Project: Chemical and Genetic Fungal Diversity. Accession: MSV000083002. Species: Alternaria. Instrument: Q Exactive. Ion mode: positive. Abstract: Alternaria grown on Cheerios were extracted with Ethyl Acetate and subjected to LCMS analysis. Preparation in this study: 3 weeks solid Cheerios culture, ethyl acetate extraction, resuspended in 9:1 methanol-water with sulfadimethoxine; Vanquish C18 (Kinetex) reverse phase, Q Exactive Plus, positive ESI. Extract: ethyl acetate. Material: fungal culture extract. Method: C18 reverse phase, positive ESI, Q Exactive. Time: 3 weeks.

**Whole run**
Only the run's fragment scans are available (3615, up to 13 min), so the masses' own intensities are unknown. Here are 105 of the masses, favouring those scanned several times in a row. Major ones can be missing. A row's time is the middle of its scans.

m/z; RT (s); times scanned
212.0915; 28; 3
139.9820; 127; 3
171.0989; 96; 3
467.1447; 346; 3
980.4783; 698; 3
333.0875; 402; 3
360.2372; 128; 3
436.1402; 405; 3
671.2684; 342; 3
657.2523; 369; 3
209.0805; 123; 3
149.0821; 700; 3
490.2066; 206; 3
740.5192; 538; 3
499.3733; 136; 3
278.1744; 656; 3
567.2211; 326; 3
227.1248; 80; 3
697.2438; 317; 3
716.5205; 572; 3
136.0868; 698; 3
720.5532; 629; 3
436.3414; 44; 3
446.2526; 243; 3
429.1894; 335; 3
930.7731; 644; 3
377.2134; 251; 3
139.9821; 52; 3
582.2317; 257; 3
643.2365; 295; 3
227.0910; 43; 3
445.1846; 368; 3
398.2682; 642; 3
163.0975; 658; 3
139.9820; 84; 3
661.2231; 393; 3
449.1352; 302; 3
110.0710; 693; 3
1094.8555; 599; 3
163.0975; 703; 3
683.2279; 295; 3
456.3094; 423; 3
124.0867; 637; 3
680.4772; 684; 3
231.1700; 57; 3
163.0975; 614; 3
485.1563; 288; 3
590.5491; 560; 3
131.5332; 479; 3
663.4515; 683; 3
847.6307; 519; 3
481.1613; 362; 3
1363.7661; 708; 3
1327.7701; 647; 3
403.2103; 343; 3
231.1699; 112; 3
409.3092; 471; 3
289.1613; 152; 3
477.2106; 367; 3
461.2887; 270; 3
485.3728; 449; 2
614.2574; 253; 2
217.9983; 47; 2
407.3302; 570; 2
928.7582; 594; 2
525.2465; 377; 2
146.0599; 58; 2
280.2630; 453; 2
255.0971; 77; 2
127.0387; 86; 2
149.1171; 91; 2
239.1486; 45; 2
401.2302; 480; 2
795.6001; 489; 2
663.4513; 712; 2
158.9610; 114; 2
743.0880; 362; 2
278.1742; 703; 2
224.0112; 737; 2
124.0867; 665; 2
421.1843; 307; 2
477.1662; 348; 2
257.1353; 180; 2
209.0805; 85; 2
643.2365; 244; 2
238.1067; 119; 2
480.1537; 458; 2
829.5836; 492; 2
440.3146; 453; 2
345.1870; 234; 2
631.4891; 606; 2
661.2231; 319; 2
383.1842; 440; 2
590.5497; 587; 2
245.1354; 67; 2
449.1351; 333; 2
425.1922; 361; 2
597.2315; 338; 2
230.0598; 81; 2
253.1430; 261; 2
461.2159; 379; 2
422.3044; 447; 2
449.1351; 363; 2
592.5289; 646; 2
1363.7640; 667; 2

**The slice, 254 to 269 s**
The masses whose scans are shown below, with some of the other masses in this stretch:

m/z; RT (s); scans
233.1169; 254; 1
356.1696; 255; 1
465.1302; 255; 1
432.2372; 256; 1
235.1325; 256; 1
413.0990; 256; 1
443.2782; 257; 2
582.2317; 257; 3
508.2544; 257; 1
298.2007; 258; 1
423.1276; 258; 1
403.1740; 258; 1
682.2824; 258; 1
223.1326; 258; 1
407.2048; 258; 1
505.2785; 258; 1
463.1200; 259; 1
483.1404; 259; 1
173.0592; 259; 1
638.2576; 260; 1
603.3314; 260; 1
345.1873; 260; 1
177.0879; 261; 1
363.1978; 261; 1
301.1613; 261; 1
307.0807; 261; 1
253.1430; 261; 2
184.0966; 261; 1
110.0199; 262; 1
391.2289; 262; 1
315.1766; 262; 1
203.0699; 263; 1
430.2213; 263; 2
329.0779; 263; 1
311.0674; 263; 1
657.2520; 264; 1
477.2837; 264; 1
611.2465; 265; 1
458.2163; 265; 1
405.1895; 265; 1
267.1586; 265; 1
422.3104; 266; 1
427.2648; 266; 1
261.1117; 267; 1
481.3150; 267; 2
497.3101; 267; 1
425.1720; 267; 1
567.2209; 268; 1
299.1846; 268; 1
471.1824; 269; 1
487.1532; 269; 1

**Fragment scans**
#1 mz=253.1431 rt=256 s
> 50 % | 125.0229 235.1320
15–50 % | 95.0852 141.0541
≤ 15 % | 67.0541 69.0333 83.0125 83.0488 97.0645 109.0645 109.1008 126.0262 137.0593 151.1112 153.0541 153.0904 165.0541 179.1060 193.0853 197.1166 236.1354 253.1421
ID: Composition C14H21O4+; not identified further. Confidence 1.00.
Assigned peaks:
- m/z 69.0333 C4H5O+
- m/z 83.0125 C4H3O2+
- m/z 83.0488 C5H7O+
- m/z 95.0852 C7H11+
- m/z 97.0645 C6H9O+
- m/z 125.0229 C6H5O3+
- m/z 141.0541 C7H9O3+
- m/z 151.1112 C10H15O+
- m/z 153.0541 C8H9O3+
- m/z 153.0904 C9H13O2+
- m/z 165.0541 C9H9O3+ (C5H12O lost)
- m/z 179.1060 C11H15O2+ (C3H6O2 lost)
- m/z 193.0853 C11H13O3+ (C3H8O lost)
- m/z 235.1320 C14H19O3+ (H2O lost)
- m/z 253.1421 C14H21O4+ precursor

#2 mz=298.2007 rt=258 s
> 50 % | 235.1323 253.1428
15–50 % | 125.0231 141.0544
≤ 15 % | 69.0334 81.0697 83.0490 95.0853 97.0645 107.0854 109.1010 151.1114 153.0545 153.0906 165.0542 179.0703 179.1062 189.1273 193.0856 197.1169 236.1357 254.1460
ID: C16H28NO4+; most likely C16H24O4 as [M+NH4]+. No structure assigned. Confidence 0.99.
Assigned peaks:
- m/z 83.0490 C5H7O+
- m/z 95.0853 C7H11+
- m/z 125.0231 C6H5O3+
- m/z 141.0544 C7H9O3+
- m/z 179.1062 C11H15O2+
- m/z 235.1323 C14H19O3+
- m/z 253.1428 C14H21O4+ (C2H7N lost)

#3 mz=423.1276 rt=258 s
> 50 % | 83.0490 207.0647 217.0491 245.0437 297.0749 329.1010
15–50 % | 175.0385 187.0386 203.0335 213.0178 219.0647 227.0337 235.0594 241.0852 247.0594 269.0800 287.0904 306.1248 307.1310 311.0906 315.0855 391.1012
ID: Composition C20H23O10+; not identified further. Confidence 0.97.
Assigned peaks:
- m/z 83.0490 C5H7O+
- m/z 175.0385 C10H7O3+
- m/z 187.0386 C11H7O3+
- m/z 203.0335 C11H7O4+
- m/z 207.0647 C11H11O4+
- m/z 217.0491 C12H9O4+
- m/z 219.0647 C12H11O4+
- m/z 227.0337 C13H7O4+
- m/z 235.0594 C12H11O5+
- m/z 241.0852 C15H13O3+
- m/z 245.0437 C13H9O5+
- m/z 247.0594 C13H11O5+
- m/z 269.0800 C16H13O4+
- m/z 287.0904 C16H15O5+
- m/z 297.0749 C17H13O5+
- m/z 311.0906 C18H15O5+
- m/z 315.0855 C17H15O6+
- m/z 329.1010 C18H17O6+ (C2H6O4 lost)
- m/z 391.1012 C19H19O9+ (CH4O lost)

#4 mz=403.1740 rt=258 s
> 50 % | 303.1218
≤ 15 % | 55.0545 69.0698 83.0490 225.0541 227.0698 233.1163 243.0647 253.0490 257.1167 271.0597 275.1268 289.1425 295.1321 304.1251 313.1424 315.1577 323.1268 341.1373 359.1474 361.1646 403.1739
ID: C22H27O7+; most likely C22H26O7 as [M+H]+. No structure assigned. Confidence 0.95.
Assigned peaks:
- m/z 295.1321 C19H19O3+
- m/z 303.1218 C17H19O5+
- m/z 323.1268 C20H19O4+
- m/z 403.1739 C22H27O7+ precursor

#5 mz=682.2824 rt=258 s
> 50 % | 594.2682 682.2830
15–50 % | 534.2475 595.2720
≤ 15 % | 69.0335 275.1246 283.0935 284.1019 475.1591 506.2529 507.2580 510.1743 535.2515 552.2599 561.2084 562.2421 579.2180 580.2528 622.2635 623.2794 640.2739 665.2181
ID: Precursor loses C6H8O6 to 506.2529. Tentative formulas, best first: C34H45NNaO12+, score 0.18.

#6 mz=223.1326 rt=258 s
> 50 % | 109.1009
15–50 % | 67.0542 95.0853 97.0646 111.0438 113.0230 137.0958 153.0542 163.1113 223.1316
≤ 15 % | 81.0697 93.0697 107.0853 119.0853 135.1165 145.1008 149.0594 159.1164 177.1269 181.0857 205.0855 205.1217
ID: Composition C13H19O3+; not identified further. Confidence 1.00.
Assigned peaks:
- m/z 67.0542 C5H7+
- m/z 81.0697 C6H9+
- m/z 93.0697 C7H9+
- m/z 95.0853 C7H11+
- m/z 97.0646 C6H9O+
- m/z 107.0853 C8H11+
- m/z 109.1009 C8H13+
- m/z 111.0438 C6H7O2+
- m/z 113.0230 C5H5O3+
- m/z 119.0853 C9H11+
- m/z 135.1165 C10H15+ (C3H4O3 lost)
- m/z 137.0958 C9H13O+ (C4H6O2 lost)
- m/z 145.1008 C11H13+ (C2H6O3 lost)
- m/z 149.0594 C9H9O2+ (C4H10O lost)
- m/z 153.0542 C8H9O3+ (C5H10 lost)
- m/z 159.1164 C12H15+ (CH2O2 + H2O lost)
- m/z 163.1113 C11H15O+ (C2H4O2 lost)
- m/z 177.1269 C12H17O+ (CH2O2 lost)
- m/z 181.0857 C10H13O3+ (C3H6 lost)
- m/z 205.1217 C13H17O2+ (H2O lost)
- m/z 223.1316 C13H19O3+ precursor

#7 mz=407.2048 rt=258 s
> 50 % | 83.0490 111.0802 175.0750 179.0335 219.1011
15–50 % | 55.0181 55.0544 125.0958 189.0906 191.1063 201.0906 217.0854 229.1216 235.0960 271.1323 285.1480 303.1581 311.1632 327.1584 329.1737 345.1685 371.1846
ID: C22H31O7+; most likely C22H30O7 as [M+H]+. No structure assigned. Confidence 0.94.
Assigned peaks:
- m/z 55.0181 C3H3O+
- m/z 55.0544 C4H7+
- m/z 83.0490 C5H7O+
- m/z 111.0802 C7H11O+
- m/z 125.0958 C8H13O+
- m/z 175.0750 C11H11O2+
- m/z 179.0335 C9H7O4+
- m/z 189.0906 C12H13O2+
- m/z 191.1063 C12H15O2+
- m/z 201.0906 C13H13O2+
- m/z 217.0854 C13H13O3+
- m/z 219.1011 C13H15O3+
- m/z 229.1216 C15H17O2+
- m/z 235.0960 C13H15O4+
- m/z 271.1323 C17H19O3+
- m/z 285.1480 C18H21O3+
- m/z 303.1581 C18H23O4+
- m/z 311.1632 C20H23O3+
- m/z 327.1584 C20H23O4+
- m/z 329.1737 C20H25O4+ (C2H6O3 lost)
- m/z 345.1685 C20H25O5+ (C2H6O2 lost)
- m/z 371.1846 C22H27O5+ (2 H2O lost)

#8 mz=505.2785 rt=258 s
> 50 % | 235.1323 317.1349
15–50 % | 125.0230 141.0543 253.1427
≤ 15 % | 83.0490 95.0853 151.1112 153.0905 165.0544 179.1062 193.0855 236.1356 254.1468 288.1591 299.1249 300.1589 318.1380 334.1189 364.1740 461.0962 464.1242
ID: Composition C28H41O8+; not identified further. Confidence 0.98.
Assigned peaks:
- m/z 83.0490 C5H7O+
- m/z 95.0853 C7H11+
- m/z 125.0230 C6H5O3+
- m/z 141.0543 C7H9O3+
- m/z 165.0544 C9H9O3+
- m/z 179.1062 C11H15O2+
- m/z 193.0855 C11H13O3+
- m/z 235.1323 C14H19O3+
- m/z 253.1427 C14H21O4+

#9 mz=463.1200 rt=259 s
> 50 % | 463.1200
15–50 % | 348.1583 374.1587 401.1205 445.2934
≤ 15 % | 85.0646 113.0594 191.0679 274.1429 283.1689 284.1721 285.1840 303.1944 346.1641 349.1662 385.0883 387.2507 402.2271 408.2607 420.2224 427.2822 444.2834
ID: Composition C20H24NaO11+; not identified further. Another ion of the same compound would help confirm this.

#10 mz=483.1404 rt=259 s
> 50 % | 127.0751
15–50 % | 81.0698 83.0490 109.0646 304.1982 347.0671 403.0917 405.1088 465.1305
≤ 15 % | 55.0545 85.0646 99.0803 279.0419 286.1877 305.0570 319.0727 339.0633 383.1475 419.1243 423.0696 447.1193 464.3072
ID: Precursor loses H2O to 465.1305, 2 H2O to 447.1193, CH2O2 + H2O to 419.1243. Tentative formulas, best first: C27H24NaO7+, score 0.75. If right, neutral C27H24O7, [M+Na]+. Under C27H24NaO7+: assigned product ions: 465.1305 C27H22NaO6+, 419.1243 C26H20NaO4+, 405.1088 C25H18NaO4+, 347.0671 C22H12NaO3+, 319.0727 C21H12NaO2+, 127.0751 C7H11O2+, 109.0646 C7H9O+, 99.0803 C6H11O+, 85.0646 C5H9O+, 83.0490 C5H7O+, 81.0698 C6H9+, 55.0545 C4H7+.

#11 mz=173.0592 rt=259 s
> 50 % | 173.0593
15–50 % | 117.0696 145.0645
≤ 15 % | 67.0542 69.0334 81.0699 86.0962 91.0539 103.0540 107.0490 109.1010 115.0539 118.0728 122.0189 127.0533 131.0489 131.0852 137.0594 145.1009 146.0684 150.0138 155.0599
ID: Composition C11H9O2+; not identified further. Confidence 1.00.
Assigned peaks:
- m/z 103.0540 C8H7+ (C3H2O2 lost)
- m/z 115.0539 C9H7+ (C2H2O2 lost)
- m/z 117.0696 C9H9+ (C2O2 lost)
- m/z 131.0489 C9H7O+ (C2H2O lost)
- m/z 145.0645 C10H9O+ (CO lost)
- m/z 173.0593 C11H9O2+ precursor

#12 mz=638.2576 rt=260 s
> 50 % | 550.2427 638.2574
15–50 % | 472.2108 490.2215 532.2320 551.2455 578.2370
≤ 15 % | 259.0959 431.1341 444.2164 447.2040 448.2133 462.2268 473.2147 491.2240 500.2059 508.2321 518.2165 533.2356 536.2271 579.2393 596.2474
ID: Precursor loses C2H4O2 to 578.2370, C6H8O6 to 462.2268. Tentative formulas, best first: C34H40NO11+, score 0.75; C32H41NNaO11+, score 0.09. Under C34H40NO11+: peaks explained: 596.2474 C32H38NO10+, 578.2370 C32H36NO9+, 550.2427 C31H36NO8+, 532.2320 C31H34NO7+, 518.2165 C30H32NO7+, 508.2321 C29H34NO7+, 500.2059 C30H30NO6+, 490.2215 C29H32NO6+, 472.2108 C29H30NO5+, 462.2268 C28H32NO5+, 444.2164 C28H30NO4+, 431.1341 C22H23O9+, 259.0959 C15H15O4+.

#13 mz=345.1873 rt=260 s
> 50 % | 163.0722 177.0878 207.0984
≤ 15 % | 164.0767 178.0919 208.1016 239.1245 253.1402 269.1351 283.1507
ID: Composition C13H25N6O5+; not identified further. Another ion of the same compound would help confirm this. Confidence 0.92.
Assigned peaks:
- m/z 163.0722 C6H7N6+
- m/z 177.0878 C7H9N6+
- m/z 239.1245 C9H15N6O2+
- m/z 269.1351 C10H17N6O3+ (C3H8O2 lost)

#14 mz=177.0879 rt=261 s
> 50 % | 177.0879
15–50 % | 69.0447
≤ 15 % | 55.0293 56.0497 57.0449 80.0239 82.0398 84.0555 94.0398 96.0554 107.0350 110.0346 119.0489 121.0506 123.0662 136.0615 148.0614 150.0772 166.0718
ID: C7H9N6+; most likely C7H8N6 as [M+H]+. No structure assigned. Confidence 0.75.
Assigned peaks:
- m/z 55.0293 C2H3N2+
- m/z 56.0497 C3H6N+
- m/z 57.0449 C2H5N2+
- m/z 69.0447 C3H5N2+
- m/z 80.0239 C3H2N3+ (C4H7N3 lost)
- m/z 82.0398 C3H4N3+ (C4H5N3 lost)
- m/z 84.0555 C3H6N3+ (C4H3N3 lost)
- m/z 94.0398 C4H4N3+ (C3H5N3 lost)
- m/z 96.0554 C4H6N3+ (C3H3N3 lost)
- m/z 121.0506 C5H5N4+ (C2H4N2 lost)
- m/z 123.0662 C5H7N4+ (C2H2N2 lost)
- m/z 136.0615 C5H6N5+ (C2H3N lost)
- m/z 148.0614 C6H6N5+ (CH3N lost)
- m/z 150.0772 C6H8N5+ (HCN lost)
- m/z 177.0879 C7H9N6+ precursor

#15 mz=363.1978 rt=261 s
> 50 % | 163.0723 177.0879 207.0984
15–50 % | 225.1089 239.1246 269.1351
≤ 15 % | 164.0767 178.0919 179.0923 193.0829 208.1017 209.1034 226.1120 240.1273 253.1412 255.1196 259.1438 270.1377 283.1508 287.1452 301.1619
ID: C13H27N6O6+; most likely C13H26N6O6 as [M+H]+. No structure assigned. Confidence 0.94. Likely class: Organonitrogen compounds.
Assigned peaks:
- m/z 163.0723 C6H7N6+
- m/z 177.0879 C7H9N6+
- m/z 269.1351 C10H17N6O3+
- m/z 283.1508 C11H19N6O3+
- m/z 287.1452 C10H19N6O4+ (C3H8O2 lost)
Structure candidates for C13H26N6O6 [M+H]+, most likely first:
- 0.46 COCN(CO)c1nc(N(CO)COC)nc(N(COC)COC)n1
- 0.23 COCN(COC)c1nc(N(CO)CO)nc(N(COC)COC)n1
- 0.31 not listed

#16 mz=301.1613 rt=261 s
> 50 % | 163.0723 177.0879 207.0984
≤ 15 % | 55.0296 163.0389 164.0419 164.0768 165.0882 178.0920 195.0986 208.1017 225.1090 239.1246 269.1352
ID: C11H21N6O4+; most likely C11H20N6O4 as [M+H]+. No structure assigned. Confidence 0.91.
Assigned peaks:
- m/z 163.0723 C6H7N6+
- m/z 207.0984 C8H11N6O+
- m/z 239.1246 C9H15N6O2+ (C2H6O2 lost)
- m/z 269.1352 C10H17N6O3+ (CH4O lost)
Structure candidates, most likely first:
- 0.18 COCNc1nc(N(CO)COC)nc(N(CO)COC)n1 as [M+H-H2O]+
- 0.07 COCNc1nc(NC(C)=O)nc(N(COC)COC)n1 as [M+H]+
- 0.06 COCN(CO)c1nc(NCO)nc(N(COC)COC)n1 as [M+H-H2O]+
- 0.04 COCNc1nc(N(C)COC)nc(N(C=O)COC)n1 as [M+H]+
- 0.65 not listed

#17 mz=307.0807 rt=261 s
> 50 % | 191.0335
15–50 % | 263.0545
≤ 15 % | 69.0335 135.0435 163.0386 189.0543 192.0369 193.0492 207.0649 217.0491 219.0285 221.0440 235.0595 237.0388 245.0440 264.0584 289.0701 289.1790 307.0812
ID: Composition C15H15O7+; not identified further. Confidence 0.99.
Assigned peaks:
- m/z 191.0335 C10H7O4+
- m/z 221.0440 C11H9O5+ (C4H6O2 lost)
- m/z 235.0595 C12H11O5+ (C3H4O2 lost)
- m/z 237.0388 C11H9O6+ (C4H6O lost)
- m/z 263.0545 C13H11O6+ (C2H4O lost)
- m/z 289.0701 C15H13O6+ (H2O lost)
- m/z 307.0812 C15H15O7+ precursor

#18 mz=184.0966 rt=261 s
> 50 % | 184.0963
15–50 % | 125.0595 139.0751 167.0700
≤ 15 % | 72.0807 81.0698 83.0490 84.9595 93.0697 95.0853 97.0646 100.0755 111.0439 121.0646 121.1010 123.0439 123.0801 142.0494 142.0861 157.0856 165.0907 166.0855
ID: C9H14NO3+; most likely C9H13NO3 as [M+H]+. No structure assigned. Confidence 0.93.
Assigned peaks:
- m/z 72.0807 C4H10N+
- m/z 81.0698 C6H9+
- m/z 83.0490 C5H7O+
- m/z 93.0697 C7H9+ (C2H5NO3 lost)
- m/z 95.0853 C7H11+ (C2H3NO3 lost)
- m/z 97.0646 C6H9O+ (C3H5NO2 lost)
- m/z 100.0755 C5H10NO+ (C4H4O2 lost)
- m/z 111.0439 C6H7O2+ (C3H7NO lost)
- m/z 121.0646 C8H9O+ (CH5NO2 lost)
- m/z 123.0439 C7H7O2+ (C2H7NO lost)
- m/z 123.0801 C8H11O+ (CH3NO2 lost)
- m/z 125.0595 C7H9O2+ (C2H5NO lost)
- m/z 139.0751 C8H11O2+ (CH3NO lost)
- m/z 142.0494 C6H8NO3+ (C3H6 lost)
- m/z 142.0861 C7H12NO2+ (C2H2O lost)
- m/z 157.0856 C8H13O3+ (HCN lost)
- m/z 166.0855 C9H12NO2+ (H2O lost)
- m/z 167.0700 C9H11O3+ (NH3 lost)
- m/z 184.0963 C9H14NO3+ precursor
Structure candidates for C9H13NO3 [M+H]+, most likely first:
- 0.20 3-Aipta, CC(=O)C1=C(O)C(C(C)C)NC1=O
- 0.80 not listed

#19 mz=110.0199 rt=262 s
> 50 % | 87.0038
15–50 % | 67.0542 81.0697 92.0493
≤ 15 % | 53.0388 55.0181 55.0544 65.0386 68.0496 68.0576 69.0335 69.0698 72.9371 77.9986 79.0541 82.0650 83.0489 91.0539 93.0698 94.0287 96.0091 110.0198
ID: Low-mass fragments fit 65.0386 C5H5+.

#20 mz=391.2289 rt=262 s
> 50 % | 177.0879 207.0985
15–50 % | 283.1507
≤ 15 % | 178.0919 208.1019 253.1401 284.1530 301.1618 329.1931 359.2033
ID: Neutral formula C15H30N6O6 ([M+H]+); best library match Hexa(methoxymethyl)melamine, SMILES COCN(COC)c1nc(N(COC)COC)nc(N(COC)COC)n1. No standard was run, so an isomer is possible. Belongs to Organic nitrogen compounds / Organonitrogen compounds.
Assigned peaks:
- m/z 177.0879 C7H9N6+
- m/z 207.0985 C8H11N6O+
- m/z 301.1618 C11H21N6O4+ (C4H10O2 lost)
- m/z 329.1931 C13H25N6O4+ (C2H6O2 lost)

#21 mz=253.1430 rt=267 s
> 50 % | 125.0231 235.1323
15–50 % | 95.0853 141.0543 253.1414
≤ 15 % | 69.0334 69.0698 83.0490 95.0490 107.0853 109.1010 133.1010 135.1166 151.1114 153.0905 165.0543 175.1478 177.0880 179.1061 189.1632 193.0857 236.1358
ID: Composition C14H21O4+; not identified further. May be an in-source fragment. Confidence 1.00.
Assigned peaks:
- m/z 69.0334 C4H5O+
- m/z 69.0698 C5H9+
- m/z 83.0490 C5H7O+
- m/z 95.0490 C6H7O+
- m/z 95.0853 C7H11+
- m/z 107.0853 C8H11+
- m/z 109.1010 C8H13+
- m/z 125.0231 C6H5O3+
- m/z 133.1010 C10H13+
- m/z 135.1166 C10H15+
- m/z 141.0543 C7H9O3+
- m/z 151.1114 C10H15O+
- m/z 153.0905 C9H13O2+
- m/z 165.0543 C9H9O3+ (C5H12O lost)
- m/z 175.1478 C13H19+ (CH2O4 lost)
- m/z 179.1061 C11H15O2+ (C3H6O2 lost)
- m/z 193.0857 C11H13O3+ (C3H8O lost)
- m/z 235.1323 C14H19O3+ (H2O lost)
- m/z 253.1414 C14H21O4+ precursor

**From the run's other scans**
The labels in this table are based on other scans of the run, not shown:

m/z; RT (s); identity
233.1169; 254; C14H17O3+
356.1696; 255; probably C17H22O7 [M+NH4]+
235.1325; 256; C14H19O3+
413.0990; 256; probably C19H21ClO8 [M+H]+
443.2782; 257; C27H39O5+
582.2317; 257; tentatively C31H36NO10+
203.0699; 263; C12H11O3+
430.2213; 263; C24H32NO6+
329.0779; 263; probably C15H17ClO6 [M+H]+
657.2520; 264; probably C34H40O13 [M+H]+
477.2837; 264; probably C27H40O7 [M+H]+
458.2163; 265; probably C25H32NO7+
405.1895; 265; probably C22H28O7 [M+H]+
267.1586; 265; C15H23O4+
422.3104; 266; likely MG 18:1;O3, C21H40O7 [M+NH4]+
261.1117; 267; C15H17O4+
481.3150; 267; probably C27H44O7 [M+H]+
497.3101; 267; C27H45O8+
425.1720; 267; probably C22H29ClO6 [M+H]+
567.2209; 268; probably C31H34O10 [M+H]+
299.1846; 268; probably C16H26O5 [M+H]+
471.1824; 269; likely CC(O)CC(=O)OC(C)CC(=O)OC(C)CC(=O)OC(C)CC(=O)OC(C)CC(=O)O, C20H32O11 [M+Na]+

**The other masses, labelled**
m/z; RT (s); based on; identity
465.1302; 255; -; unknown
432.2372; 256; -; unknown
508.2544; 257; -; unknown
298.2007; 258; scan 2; probably C16H24O4 [M+NH4]+
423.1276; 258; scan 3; C20H23O10+
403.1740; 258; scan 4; probably C22H26O7 [M+H]+
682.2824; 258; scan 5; unknown
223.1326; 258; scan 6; C13H19O3+
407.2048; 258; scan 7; probably C22H30O7 [M+H]+
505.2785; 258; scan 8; C28H41O8+
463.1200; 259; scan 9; probably C20H24NaO11+
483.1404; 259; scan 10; unknown
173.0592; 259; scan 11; C11H9O2+
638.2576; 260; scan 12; unknown
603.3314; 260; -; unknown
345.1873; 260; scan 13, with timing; probably [M+H-H2O]+ of the molecule that gives 363.1978 (C13H26N6O6)
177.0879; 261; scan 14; probably C7H8N6 [M+H]+
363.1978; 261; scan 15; probably C13H26N6O6 [M+H]+
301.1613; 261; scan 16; probably C11H20N6O4 [M+H]+
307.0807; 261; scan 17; C15H15O7+
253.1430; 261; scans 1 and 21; C14H21O4+
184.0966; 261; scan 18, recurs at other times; probably C9H13NO3 [M+H]+ (perhaps background, or a peak's tail)
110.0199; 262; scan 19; unknown
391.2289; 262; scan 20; putatively Hexa(methoxymethyl)melamine, C15H30N6O6 [M+H]+, usually a lab contaminant
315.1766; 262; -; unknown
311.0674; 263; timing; probably [M+H-H2O]+ of the molecule that gives 329.0779 (C15H17ClO6)
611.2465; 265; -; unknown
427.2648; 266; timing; probably [M+Na]+ of the molecule that gives 422.3104 (likely MG 18:1;O3)
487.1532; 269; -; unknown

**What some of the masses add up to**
- At 261 s, 2 masses probably come from one molecule, C13H26N6O6: 363.1978 [M+H]+ and 345.1873 [M+H-H2O]+.
- At 263 s, 2 masses probably come from one molecule, C15H17ClO6: 329.0779 [M+H]+ and 311.0674 [M+H-H2O]+.
- At 266 s, 2 masses probably come from one molecule, likely MG 18:1;O3 (C21H40O7): 422.3104 [M+NH4]+ and 427.2648 [M+Na]+.